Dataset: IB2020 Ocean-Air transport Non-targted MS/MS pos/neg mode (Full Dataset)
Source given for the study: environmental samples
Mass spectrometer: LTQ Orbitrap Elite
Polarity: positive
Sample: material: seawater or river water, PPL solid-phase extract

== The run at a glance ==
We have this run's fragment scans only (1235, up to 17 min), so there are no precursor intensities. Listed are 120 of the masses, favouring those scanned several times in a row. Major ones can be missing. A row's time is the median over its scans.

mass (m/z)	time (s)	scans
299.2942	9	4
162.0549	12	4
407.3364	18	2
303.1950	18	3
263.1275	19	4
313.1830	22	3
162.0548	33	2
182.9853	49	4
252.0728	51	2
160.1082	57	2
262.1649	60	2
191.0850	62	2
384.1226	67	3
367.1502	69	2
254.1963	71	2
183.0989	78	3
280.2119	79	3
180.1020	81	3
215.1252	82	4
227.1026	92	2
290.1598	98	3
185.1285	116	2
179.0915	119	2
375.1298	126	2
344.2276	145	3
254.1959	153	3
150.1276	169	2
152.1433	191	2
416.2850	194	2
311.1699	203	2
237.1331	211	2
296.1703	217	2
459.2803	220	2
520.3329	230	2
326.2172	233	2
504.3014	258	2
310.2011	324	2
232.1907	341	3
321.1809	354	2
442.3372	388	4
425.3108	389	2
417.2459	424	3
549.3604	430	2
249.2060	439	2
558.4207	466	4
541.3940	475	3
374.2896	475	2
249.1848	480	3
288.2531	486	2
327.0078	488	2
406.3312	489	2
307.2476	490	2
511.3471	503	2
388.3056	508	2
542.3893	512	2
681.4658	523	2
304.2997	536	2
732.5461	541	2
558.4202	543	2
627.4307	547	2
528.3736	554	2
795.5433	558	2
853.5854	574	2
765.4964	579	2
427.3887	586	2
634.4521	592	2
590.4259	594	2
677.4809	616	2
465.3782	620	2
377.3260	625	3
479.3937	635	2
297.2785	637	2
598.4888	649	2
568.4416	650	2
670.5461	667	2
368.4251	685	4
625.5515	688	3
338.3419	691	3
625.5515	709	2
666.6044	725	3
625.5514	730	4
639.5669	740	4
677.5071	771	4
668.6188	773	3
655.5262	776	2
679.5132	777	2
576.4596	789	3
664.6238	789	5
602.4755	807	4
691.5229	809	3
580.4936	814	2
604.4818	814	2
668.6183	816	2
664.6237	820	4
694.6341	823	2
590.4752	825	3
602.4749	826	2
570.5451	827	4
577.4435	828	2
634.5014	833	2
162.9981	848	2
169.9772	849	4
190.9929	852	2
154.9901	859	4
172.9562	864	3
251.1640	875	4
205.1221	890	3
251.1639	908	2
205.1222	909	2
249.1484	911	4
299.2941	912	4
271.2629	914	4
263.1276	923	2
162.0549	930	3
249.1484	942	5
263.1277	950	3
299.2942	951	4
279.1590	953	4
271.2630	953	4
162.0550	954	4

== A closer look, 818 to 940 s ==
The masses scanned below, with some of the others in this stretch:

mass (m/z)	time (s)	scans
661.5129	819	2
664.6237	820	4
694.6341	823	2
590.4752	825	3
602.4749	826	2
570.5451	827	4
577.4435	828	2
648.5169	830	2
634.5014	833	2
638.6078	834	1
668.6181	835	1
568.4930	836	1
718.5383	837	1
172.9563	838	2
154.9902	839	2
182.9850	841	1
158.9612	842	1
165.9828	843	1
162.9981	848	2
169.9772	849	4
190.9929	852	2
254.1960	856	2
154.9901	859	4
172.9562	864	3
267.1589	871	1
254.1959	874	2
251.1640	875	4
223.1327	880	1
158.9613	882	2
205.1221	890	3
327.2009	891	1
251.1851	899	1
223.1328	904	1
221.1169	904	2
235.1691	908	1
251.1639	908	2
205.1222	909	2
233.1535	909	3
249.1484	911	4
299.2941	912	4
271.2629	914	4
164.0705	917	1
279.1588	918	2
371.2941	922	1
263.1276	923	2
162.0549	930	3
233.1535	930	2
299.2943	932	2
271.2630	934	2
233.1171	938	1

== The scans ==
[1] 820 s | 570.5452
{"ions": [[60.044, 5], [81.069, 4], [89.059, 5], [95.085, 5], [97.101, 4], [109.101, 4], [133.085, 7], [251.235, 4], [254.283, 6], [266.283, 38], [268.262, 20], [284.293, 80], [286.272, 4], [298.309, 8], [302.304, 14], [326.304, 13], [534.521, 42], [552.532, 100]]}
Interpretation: Ion C35H72NO4+, likely [M+H]+ of C35H71NO4; structure open.
Peaks: m/z 552.532 C35H70NO3+ loss of H2O | m/z 534.521 C35H68NO2+ loss of 2 H2O | m/z 326.304 C20H40NO2+ | m/z 302.304 C18H40NO2+ | m/z 298.309 C19H40NO+ | m/z 286.272 C17H36NO2+ | m/z 284.293 C18H38NO+ | m/z 268.262 C17H34NO+ | m/z 266.283 C18H36N+ | m/z 254.283 C17H36N+ | m/z 251.235 C17H31O+ | m/z 109.101 C8H13+ | m/z 95.085 C7H11+ | m/z 60.044 C2H6NO+

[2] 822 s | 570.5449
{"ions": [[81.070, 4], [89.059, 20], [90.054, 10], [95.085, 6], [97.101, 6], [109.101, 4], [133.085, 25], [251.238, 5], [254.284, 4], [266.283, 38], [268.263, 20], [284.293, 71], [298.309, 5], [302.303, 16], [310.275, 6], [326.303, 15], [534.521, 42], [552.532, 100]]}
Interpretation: Ion C35H72NO4+, likely [M+H]+ of C35H71NO4; structure open.
Peaks: m/z 552.532 C35H70NO3+ loss of H2O | m/z 534.521 C35H68NO2+ loss of 2 H2O | m/z 326.303 C20H40NO2+ | m/z 302.303 C18H40NO2+ | m/z 298.309 C19H40NO+ | m/z 284.293 C18H38NO+ | m/z 266.283 C18H36N+ | m/z 109.101 C8H13+ | m/z 97.101 C7H13+ | m/z 95.085 C7H11+ | m/z 90.054 C3H8NO2+ | m/z 81.070 C6H9+

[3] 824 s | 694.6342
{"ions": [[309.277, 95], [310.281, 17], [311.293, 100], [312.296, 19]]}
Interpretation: Best ion formula, uncertain: C43H84NO5+.
Peaks: m/z 311.293 C20H39O2+ | m/z 309.277 C20H37O2+
Chance of each structure for C43H84NO5 [M]+: CCCCCCCCC=CCCCCCCCC(=O)OCC[N+](C)(CCO)CCOC(=O)CCCCCCCCCCCCCCCCC, p=48% | none of these, p=52%

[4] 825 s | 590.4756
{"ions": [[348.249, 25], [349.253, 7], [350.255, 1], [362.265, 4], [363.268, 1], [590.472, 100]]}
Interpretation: Ion C34H65NNaO5+, likely [M+Na]+ of C34H65NO5; structure open.
Peaks: m/z 590.472 C34H65NNaO5+ (precursor) | m/z 362.265 C20H37NNaO3+ | m/z 348.249 C19H35NNaO3+

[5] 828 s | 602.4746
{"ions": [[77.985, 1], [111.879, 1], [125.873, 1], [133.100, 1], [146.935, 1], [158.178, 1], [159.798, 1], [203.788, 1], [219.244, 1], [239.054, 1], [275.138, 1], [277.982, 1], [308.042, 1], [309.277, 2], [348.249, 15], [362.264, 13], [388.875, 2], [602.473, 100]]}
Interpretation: Best ion formula, uncertain: C35H65NNaO5+. This scan alone may not settle the call.
Peaks: m/z 602.473 C35H65NNaO5+ (precursor) | m/z 362.264 C20H37NNaO3+ | m/z 348.249 C19H35NNaO3+ | m/z 309.277 C20H37O2+ | m/z 133.100 C10H13+
Chance of each structure for C35H65NO5 [M+Na]+: COC(=O)CNC(=O)CC(CCCCCCCCCCCC(C)C)OC(=O)CCC=CCCCCCCCC(C)C, p=31% | none of these, p=69%

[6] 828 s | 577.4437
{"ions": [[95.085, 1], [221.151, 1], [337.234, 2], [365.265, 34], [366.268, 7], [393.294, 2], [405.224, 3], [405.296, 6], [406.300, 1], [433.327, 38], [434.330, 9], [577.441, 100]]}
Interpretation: Ion C33H62NaO6+, likely [M+Na]+ of C33H62O6; structure open. Class: Glycerolipids.
Peaks: m/z 577.441 C33H62NaO6+ (precursor) | m/z 433.327 C25H46NaO4+ | m/z 405.296 C23H42NaO4+ | m/z 393.294 C22H42NaO4+ | m/z 365.265 C20H38NaO4+

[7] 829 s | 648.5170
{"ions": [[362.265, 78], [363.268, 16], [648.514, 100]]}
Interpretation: Best ion formula, uncertain: C37H71NNaO6+.
Peaks: m/z 648.514 C37H71NNaO6+ (precursor) | m/z 362.265 C20H37NNaO3+

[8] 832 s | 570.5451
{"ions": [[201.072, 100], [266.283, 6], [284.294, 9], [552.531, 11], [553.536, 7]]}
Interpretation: Best ion formula, uncertain: C35H72NO4+. Much of the strong signal is not assigned to this ion.

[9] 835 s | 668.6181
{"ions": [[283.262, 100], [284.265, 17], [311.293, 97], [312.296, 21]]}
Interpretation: Best ion formula, uncertain: C41H82NO5+.
Peaks: m/z 311.293 C20H39O2+ | m/z 283.262 C18H35O2+

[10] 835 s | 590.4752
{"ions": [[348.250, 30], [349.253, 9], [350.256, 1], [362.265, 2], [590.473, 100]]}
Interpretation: Ion C34H65NNaO5+, likely [M+Na]+ of C34H65NO5; structure open.
Peaks: m/z 590.473 C34H65NNaO5+ (precursor) | m/z 362.265 C20H37NNaO3+ | m/z 348.250 C19H35NNaO3+

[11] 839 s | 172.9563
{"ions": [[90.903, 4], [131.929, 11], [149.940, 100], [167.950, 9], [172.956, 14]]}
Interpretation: Reads as inorganic or metal-containing ion.

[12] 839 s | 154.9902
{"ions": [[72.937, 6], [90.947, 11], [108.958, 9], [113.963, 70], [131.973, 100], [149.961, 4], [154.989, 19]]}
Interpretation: Reads as inorganic or metal-containing ion.

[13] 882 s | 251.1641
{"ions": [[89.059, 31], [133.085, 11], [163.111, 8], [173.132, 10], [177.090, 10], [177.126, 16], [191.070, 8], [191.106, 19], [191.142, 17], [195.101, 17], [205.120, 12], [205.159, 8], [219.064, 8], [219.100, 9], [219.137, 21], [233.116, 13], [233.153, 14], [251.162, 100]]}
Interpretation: Ion C15H23O3+, likely [M+H]+ of C15H22O3; structure open.
Peaks: m/z 251.162 C15H23O3+ (precursor) | m/z 233.153 C15H21O2+ loss of H2O | m/z 219.137 C14H19O2+ loss of CH4O | m/z 205.159 C14H21O+ loss of CH2O2 | m/z 205.120 C13H17O2+ loss of C2H6O | m/z 195.101 C11H15O3+ loss of C4H8 | m/z 191.142 C13H19O+ loss of C2H4O2 | m/z 191.106 C12H15O2+ loss of C3H8O | m/z 177.126 C12H17O+ loss of C3H6O2 | m/z 177.090 C11H13O2+ loss of C4H10O | m/z 173.132 C13H17+ loss of C2H6O3 | m/z 163.111 C11H15O+ loss of C4H8O2

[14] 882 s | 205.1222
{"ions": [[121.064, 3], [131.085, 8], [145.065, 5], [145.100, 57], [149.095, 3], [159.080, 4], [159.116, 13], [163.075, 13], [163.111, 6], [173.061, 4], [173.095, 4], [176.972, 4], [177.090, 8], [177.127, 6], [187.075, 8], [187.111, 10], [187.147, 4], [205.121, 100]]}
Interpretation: Ion formula C13H17O2+; adduct and structure open.
Peaks: m/z 205.121 C13H17O2+ (precursor) | m/z 187.111 C13H15O+ loss of H2O | m/z 177.127 C12H17O+ loss of CO | m/z 177.090 C11H13O2+ loss of C2H4 | m/z 173.095 C12H13O+ loss of CH4O | m/z 163.111 C11H15O+ loss of C2H2O | m/z 163.075 C10H11O2+ loss of C3H6 | m/z 159.116 C12H15+ loss of CH2O2 | m/z 159.080 C11H11O+ loss of C2H6O | m/z 149.095 C10H13O+ loss of C3H4O | m/z 145.100 C11H13+ loss of C2H4O2 | m/z 145.065 C10H9O+ loss of C3H8O | m/z 131.085 C10H11+ loss of C3H6O2 | m/z 121.064 C8H9O+ loss of C5H8O

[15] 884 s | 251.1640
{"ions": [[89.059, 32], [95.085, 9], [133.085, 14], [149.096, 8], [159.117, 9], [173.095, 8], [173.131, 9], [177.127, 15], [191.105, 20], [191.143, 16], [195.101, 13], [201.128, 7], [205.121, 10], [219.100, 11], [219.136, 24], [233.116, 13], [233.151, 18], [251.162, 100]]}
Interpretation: Ion C15H23O3+, likely [M+H]+ of C15H22O3; structure open.
Peaks: m/z 251.162 C15H23O3+ (precursor) | m/z 233.151 C15H21O2+ loss of H2O | m/z 219.136 C14H19O2+ loss of CH4O | m/z 205.121 C13H17O2+ loss of C2H6O | m/z 195.101 C11H15O3+ loss of C4H8 | m/z 191.143 C13H19O+ loss of C2H4O2 | m/z 191.105 C12H15O2+ loss of C3H8O | m/z 177.127 C12H17O+ loss of C3H6O2 | m/z 173.131 C13H17+ loss of C2H6O3 | m/z 173.095 C12H13O+ | m/z 159.117 C12H15+ loss of C3H8O3 | m/z 149.096 C10H13O+ | m/z 95.085 C7H11+

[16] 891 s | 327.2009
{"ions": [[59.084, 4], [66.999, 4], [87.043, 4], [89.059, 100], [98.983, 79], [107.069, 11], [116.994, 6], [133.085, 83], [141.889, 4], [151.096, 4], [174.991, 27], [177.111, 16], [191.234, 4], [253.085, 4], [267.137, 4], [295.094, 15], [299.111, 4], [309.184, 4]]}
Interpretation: [M+H]+ of C14H30O8: heptaethylene glycol, OCCOCCOCCOCCOCCOCCOCCO.
Peaks: m/z 177.111 C8H17O4+ from *CCOCCOCCOCCO | m/z 133.085 C6H13O3+ from *CCOCCOCCO | m/z 107.069 C4H11O3+ from *OCCOCCO | m/z 89.059 C4H9O2+ from *CCOCCO | m/z 87.043 C4H7O2+
Chance of each structure for C14H30O8 [M+H]+: heptaethylene glycol, OCCOCCOCCOCCOCCOCCOCCO, p=93% | none of these, p=7%

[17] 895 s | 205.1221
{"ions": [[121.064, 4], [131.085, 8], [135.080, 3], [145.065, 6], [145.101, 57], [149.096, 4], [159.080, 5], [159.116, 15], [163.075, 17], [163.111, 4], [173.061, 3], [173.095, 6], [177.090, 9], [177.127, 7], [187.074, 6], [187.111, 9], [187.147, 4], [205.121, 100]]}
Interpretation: Ion formula C13H17O2+; adduct and structure open.
Peaks: m/z 205.121 C13H17O2+ (precursor) | m/z 187.111 C13H15O+ loss of H2O | m/z 177.127 C12H17O+ loss of CO | m/z 177.090 C11H13O2+ loss of C2H4 | m/z 173.095 C12H13O+ loss of CH4O | m/z 163.111 C11H15O+ loss of C2H2O | m/z 163.075 C10H11O2+ loss of C3H6 | m/z 159.116 C12H15+ loss of CH2O2 | m/z 159.080 C11H11O+ loss of C2H6O | m/z 149.096 C10H13O+ loss of C3H4O | m/z 145.101 C11H13+ loss of C2H4O2 | m/z 145.065 C10H9O+ loss of C3H8O | m/z 135.080 C9H11O+ loss of C4H6O | m/z 131.085 C10H11+ loss of C3H6O2 | m/z 121.064 C8H9O+ loss of C5H8O

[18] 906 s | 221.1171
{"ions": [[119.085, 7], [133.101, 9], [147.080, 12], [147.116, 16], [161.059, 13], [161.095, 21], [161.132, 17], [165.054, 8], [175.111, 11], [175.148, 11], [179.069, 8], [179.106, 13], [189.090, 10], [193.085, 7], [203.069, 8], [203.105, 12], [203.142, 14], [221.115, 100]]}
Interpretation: Ion formula C13H17O3+; adduct and structure open.
Peaks: m/z 221.115 C13H17O3+ (precursor) | m/z 203.105 C13H15O2+ loss of H2O | m/z 193.085 C11H13O3+ loss of C2H4 | m/z 189.090 C12H13O2+ loss of CH4O | m/z 179.106 C11H15O2+ loss of C2H2O | m/z 179.069 C10H11O3+ loss of C3H6 | m/z 175.111 C12H15O+ loss of CH2O2 | m/z 165.054 C9H9O3+ loss of C4H8 | m/z 161.095 C11H13O+ loss of C2H4O2 | m/z 161.059 C10H9O2+ loss of C3H8O | m/z 147.116 C11H15+ loss of C2H2O3 | m/z 147.080 C10H11O+ loss of C3H6O2 | m/z 133.101 C10H13+ loss of C3H4O3 | m/z 119.085 C9H11+

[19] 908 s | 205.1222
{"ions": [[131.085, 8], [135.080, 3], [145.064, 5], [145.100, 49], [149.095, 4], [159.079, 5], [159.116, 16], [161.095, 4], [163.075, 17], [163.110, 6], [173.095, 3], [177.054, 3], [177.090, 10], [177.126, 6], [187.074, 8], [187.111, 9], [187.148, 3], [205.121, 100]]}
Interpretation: Ion formula C13H17O2+; adduct and structure open.
Peaks: m/z 205.121 C13H17O2+ (precursor) | m/z 187.111 C13H15O+ loss of H2O | m/z 177.126 C12H17O+ loss of CO | m/z 177.090 C11H13O2+ loss of C2H4 | m/z 173.095 C12H13O+ loss of CH4O | m/z 163.110 C11H15O+ loss of C2H2O | m/z 163.075 C10H11O2+ loss of C3H6 | m/z 161.095 C11H13O+ loss of C2H4O | m/z 159.116 C12H15+ loss of CH2O2 | m/z 159.079 C11H11O+ loss of C2H6O | m/z 149.095 C10H13O+ loss of C3H4O | m/z 145.100 C11H13+ loss of C2H4O2 | m/z 145.064 C10H9O+ loss of C3H8O | m/z 135.080 C9H11O+ loss of C4H6O | m/z 131.085 C10H11+ loss of C3H6O2

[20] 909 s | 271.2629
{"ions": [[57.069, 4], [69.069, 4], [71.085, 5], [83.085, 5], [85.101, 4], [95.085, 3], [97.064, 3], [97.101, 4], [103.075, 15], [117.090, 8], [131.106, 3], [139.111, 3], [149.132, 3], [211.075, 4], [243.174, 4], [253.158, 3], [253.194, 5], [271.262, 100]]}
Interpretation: Ion C17H35O2+, likely [M+H]+ of C17H34O2; structure open.
Peaks: m/z 271.262 C17H35O2+ (precursor) | m/z 149.132 C11H17+ | m/z 139.111 C9H15O+ | m/z 131.106 C7H15O2+ | m/z 117.090 C6H13O2+ | m/z 103.075 C5H11O2+ | m/z 97.101 C7H13+ | m/z 97.064 C6H9O+ | m/z 95.085 C7H11+ | m/z 85.101 C6H13+ | m/z 83.085 C6H11+ | m/z 71.085 C5H11+ | m/z 69.069 C5H9+ | m/z 57.069 C4H9+

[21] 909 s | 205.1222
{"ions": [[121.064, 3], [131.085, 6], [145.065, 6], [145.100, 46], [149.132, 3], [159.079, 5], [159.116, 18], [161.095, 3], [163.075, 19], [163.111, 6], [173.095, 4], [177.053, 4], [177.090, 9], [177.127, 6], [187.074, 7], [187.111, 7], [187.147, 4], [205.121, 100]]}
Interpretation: Ion formula C13H17O2+; adduct and structure open.
Peaks: m/z 205.121 C13H17O2+ (precursor) | m/z 187.111 C13H15O+ loss of H2O | m/z 177.127 C12H17O+ loss of CO | m/z 177.090 C11H13O2+ loss of C2H4 | m/z 173.095 C12H13O+ loss of CH4O | m/z 163.111 C11H15O+ loss of C2H2O | m/z 163.075 C10H11O2+ loss of C3H6 | m/z 161.095 C11H13O+ loss of C2H4O | m/z 159.116 C12H15+ loss of CH2O2 | m/z 159.079 C11H11O+ loss of C2H6O | m/z 149.132 C11H17+ loss of C2O2 | m/z 145.100 C11H13+ loss of C2H4O2 | m/z 145.065 C10H9O+ loss of C3H8O | m/z 131.085 C10H11+ loss of C3H6O2 | m/z 121.064 C8H9O+ loss of C5H8O

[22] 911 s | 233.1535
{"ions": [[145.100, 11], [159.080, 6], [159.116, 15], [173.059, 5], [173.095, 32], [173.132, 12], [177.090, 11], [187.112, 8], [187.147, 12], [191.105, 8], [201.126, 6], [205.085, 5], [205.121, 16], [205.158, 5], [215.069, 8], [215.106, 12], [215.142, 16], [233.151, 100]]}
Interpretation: Ion formula C15H21O2+; adduct and structure open.
Peaks: m/z 233.151 C15H21O2+ (precursor) | m/z 215.142 C15H19O+ loss of H2O | m/z 205.158 C14H21O+ loss of CO | m/z 205.121 C13H17O2+ loss of C2H4 | m/z 201.126 C14H17O+ loss of CH4O | m/z 191.105 C12H15O2+ loss of C3H6 | m/z 187.147 C14H19+ loss of CH2O2 | m/z 177.090 C11H13O2+ loss of C4H8 | m/z 173.132 C13H17+ loss of C2H4O2 | m/z 173.095 C12H13O+ loss of C3H8O | m/z 159.116 C12H15+ loss of C3H6O2 | m/z 159.080 C11H11O+ loss of C4H10O | m/z 145.100 C11H13+ loss of C4H8O2

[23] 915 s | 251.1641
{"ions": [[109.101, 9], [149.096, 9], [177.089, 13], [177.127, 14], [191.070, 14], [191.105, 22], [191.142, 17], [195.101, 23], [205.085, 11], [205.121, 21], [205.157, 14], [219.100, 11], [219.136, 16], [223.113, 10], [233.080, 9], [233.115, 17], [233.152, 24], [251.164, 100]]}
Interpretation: Ion C15H23O3+, likely [M+H]+ of C15H22O3; structure open.
Peaks: m/z 251.164 C15H23O3+ (precursor) | m/z 233.152 C15H21O2+ loss of H2O | m/z 219.136 C14H19O2+ loss of CH4O | m/z 205.157 C14H21O+ loss of CH2O2 | m/z 205.121 C13H17O2+ loss of C2H6O | m/z 195.101 C11H15O3+ loss of C4H8 | m/z 191.142 C13H19O+ loss of C2H4O2 | m/z 191.105 C12H15O2+ loss of C3H8O | m/z 177.127 C12H17O+ loss of C3H6O2 | m/z 177.089 C11H13O2+ loss of C4H10O | m/z 149.096 C10H13O+ | m/z 109.101 C8H13+

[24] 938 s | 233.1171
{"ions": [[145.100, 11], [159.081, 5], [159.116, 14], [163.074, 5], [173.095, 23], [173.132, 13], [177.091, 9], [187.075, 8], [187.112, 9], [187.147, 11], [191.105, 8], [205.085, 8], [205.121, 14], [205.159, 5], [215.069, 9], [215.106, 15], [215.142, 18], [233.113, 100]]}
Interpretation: Precursor loses H2O to 215.106, CO to 205.121, C2H4O2 to 173.095, C2H2O3 to 159.116. By mass alone: 173.132 C13H17+, 159.116 C12H15+, 145.100 C11H13+.

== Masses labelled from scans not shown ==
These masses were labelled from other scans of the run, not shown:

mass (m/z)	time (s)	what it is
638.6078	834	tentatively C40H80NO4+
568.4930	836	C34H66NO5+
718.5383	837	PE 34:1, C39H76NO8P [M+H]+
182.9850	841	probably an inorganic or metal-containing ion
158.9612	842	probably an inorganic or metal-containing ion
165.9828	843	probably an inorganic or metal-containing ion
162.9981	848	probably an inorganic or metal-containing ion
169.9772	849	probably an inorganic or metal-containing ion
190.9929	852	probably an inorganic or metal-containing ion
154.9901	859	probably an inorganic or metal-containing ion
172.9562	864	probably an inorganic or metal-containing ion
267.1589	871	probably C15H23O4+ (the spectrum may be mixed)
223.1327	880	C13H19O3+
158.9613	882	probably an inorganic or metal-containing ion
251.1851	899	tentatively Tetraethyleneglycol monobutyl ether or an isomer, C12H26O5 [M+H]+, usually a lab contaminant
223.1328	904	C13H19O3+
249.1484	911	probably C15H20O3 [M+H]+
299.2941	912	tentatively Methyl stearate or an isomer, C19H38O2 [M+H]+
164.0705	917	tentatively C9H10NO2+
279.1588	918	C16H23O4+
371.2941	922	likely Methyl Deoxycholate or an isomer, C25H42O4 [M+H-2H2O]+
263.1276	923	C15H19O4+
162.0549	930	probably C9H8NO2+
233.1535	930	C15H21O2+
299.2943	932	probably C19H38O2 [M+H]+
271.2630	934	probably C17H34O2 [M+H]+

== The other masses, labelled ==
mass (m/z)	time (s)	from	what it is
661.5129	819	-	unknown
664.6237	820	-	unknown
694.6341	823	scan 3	tentatively C43H84NO5+
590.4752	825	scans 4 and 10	probably C34H65NO5 [M+Na]+
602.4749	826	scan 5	tentatively C35H65NNaO5+
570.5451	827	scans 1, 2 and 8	probably C35H71NO4 [M+H]+
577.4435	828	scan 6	probably C33H62O6 [M+Na]+
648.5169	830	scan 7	tentatively C37H71NNaO6+
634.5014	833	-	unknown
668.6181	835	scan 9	tentatively C41H82NO5+
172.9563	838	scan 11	probably an inorganic or metal-containing ion
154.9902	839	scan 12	probably an inorganic or metal-containing ion
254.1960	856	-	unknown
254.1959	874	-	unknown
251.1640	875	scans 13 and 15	probably C15H22O3 [M+H]+
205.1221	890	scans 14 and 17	C13H17O2+
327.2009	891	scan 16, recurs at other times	heptaethylene glycol, C14H30O8 [M+H]+, usually a lab contaminant (perhaps background, or a peak's tail)
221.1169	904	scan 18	C13H17O3+
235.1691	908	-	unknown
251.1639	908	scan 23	probably C15H22O3 [M+H]+
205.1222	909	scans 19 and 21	C13H17O2+
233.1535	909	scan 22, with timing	probably [M+H-H2O]+ of the molecule that gives 251.1639 (C15H22O3)
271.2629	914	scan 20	probably C17H34O2 [M+H]+
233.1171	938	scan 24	unknown

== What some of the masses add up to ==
- At 908 s, 2 masses probably come from one molecule, C15H22O3: 251.1639 [M+H]+ and 233.1535 [M+H-H2O]+.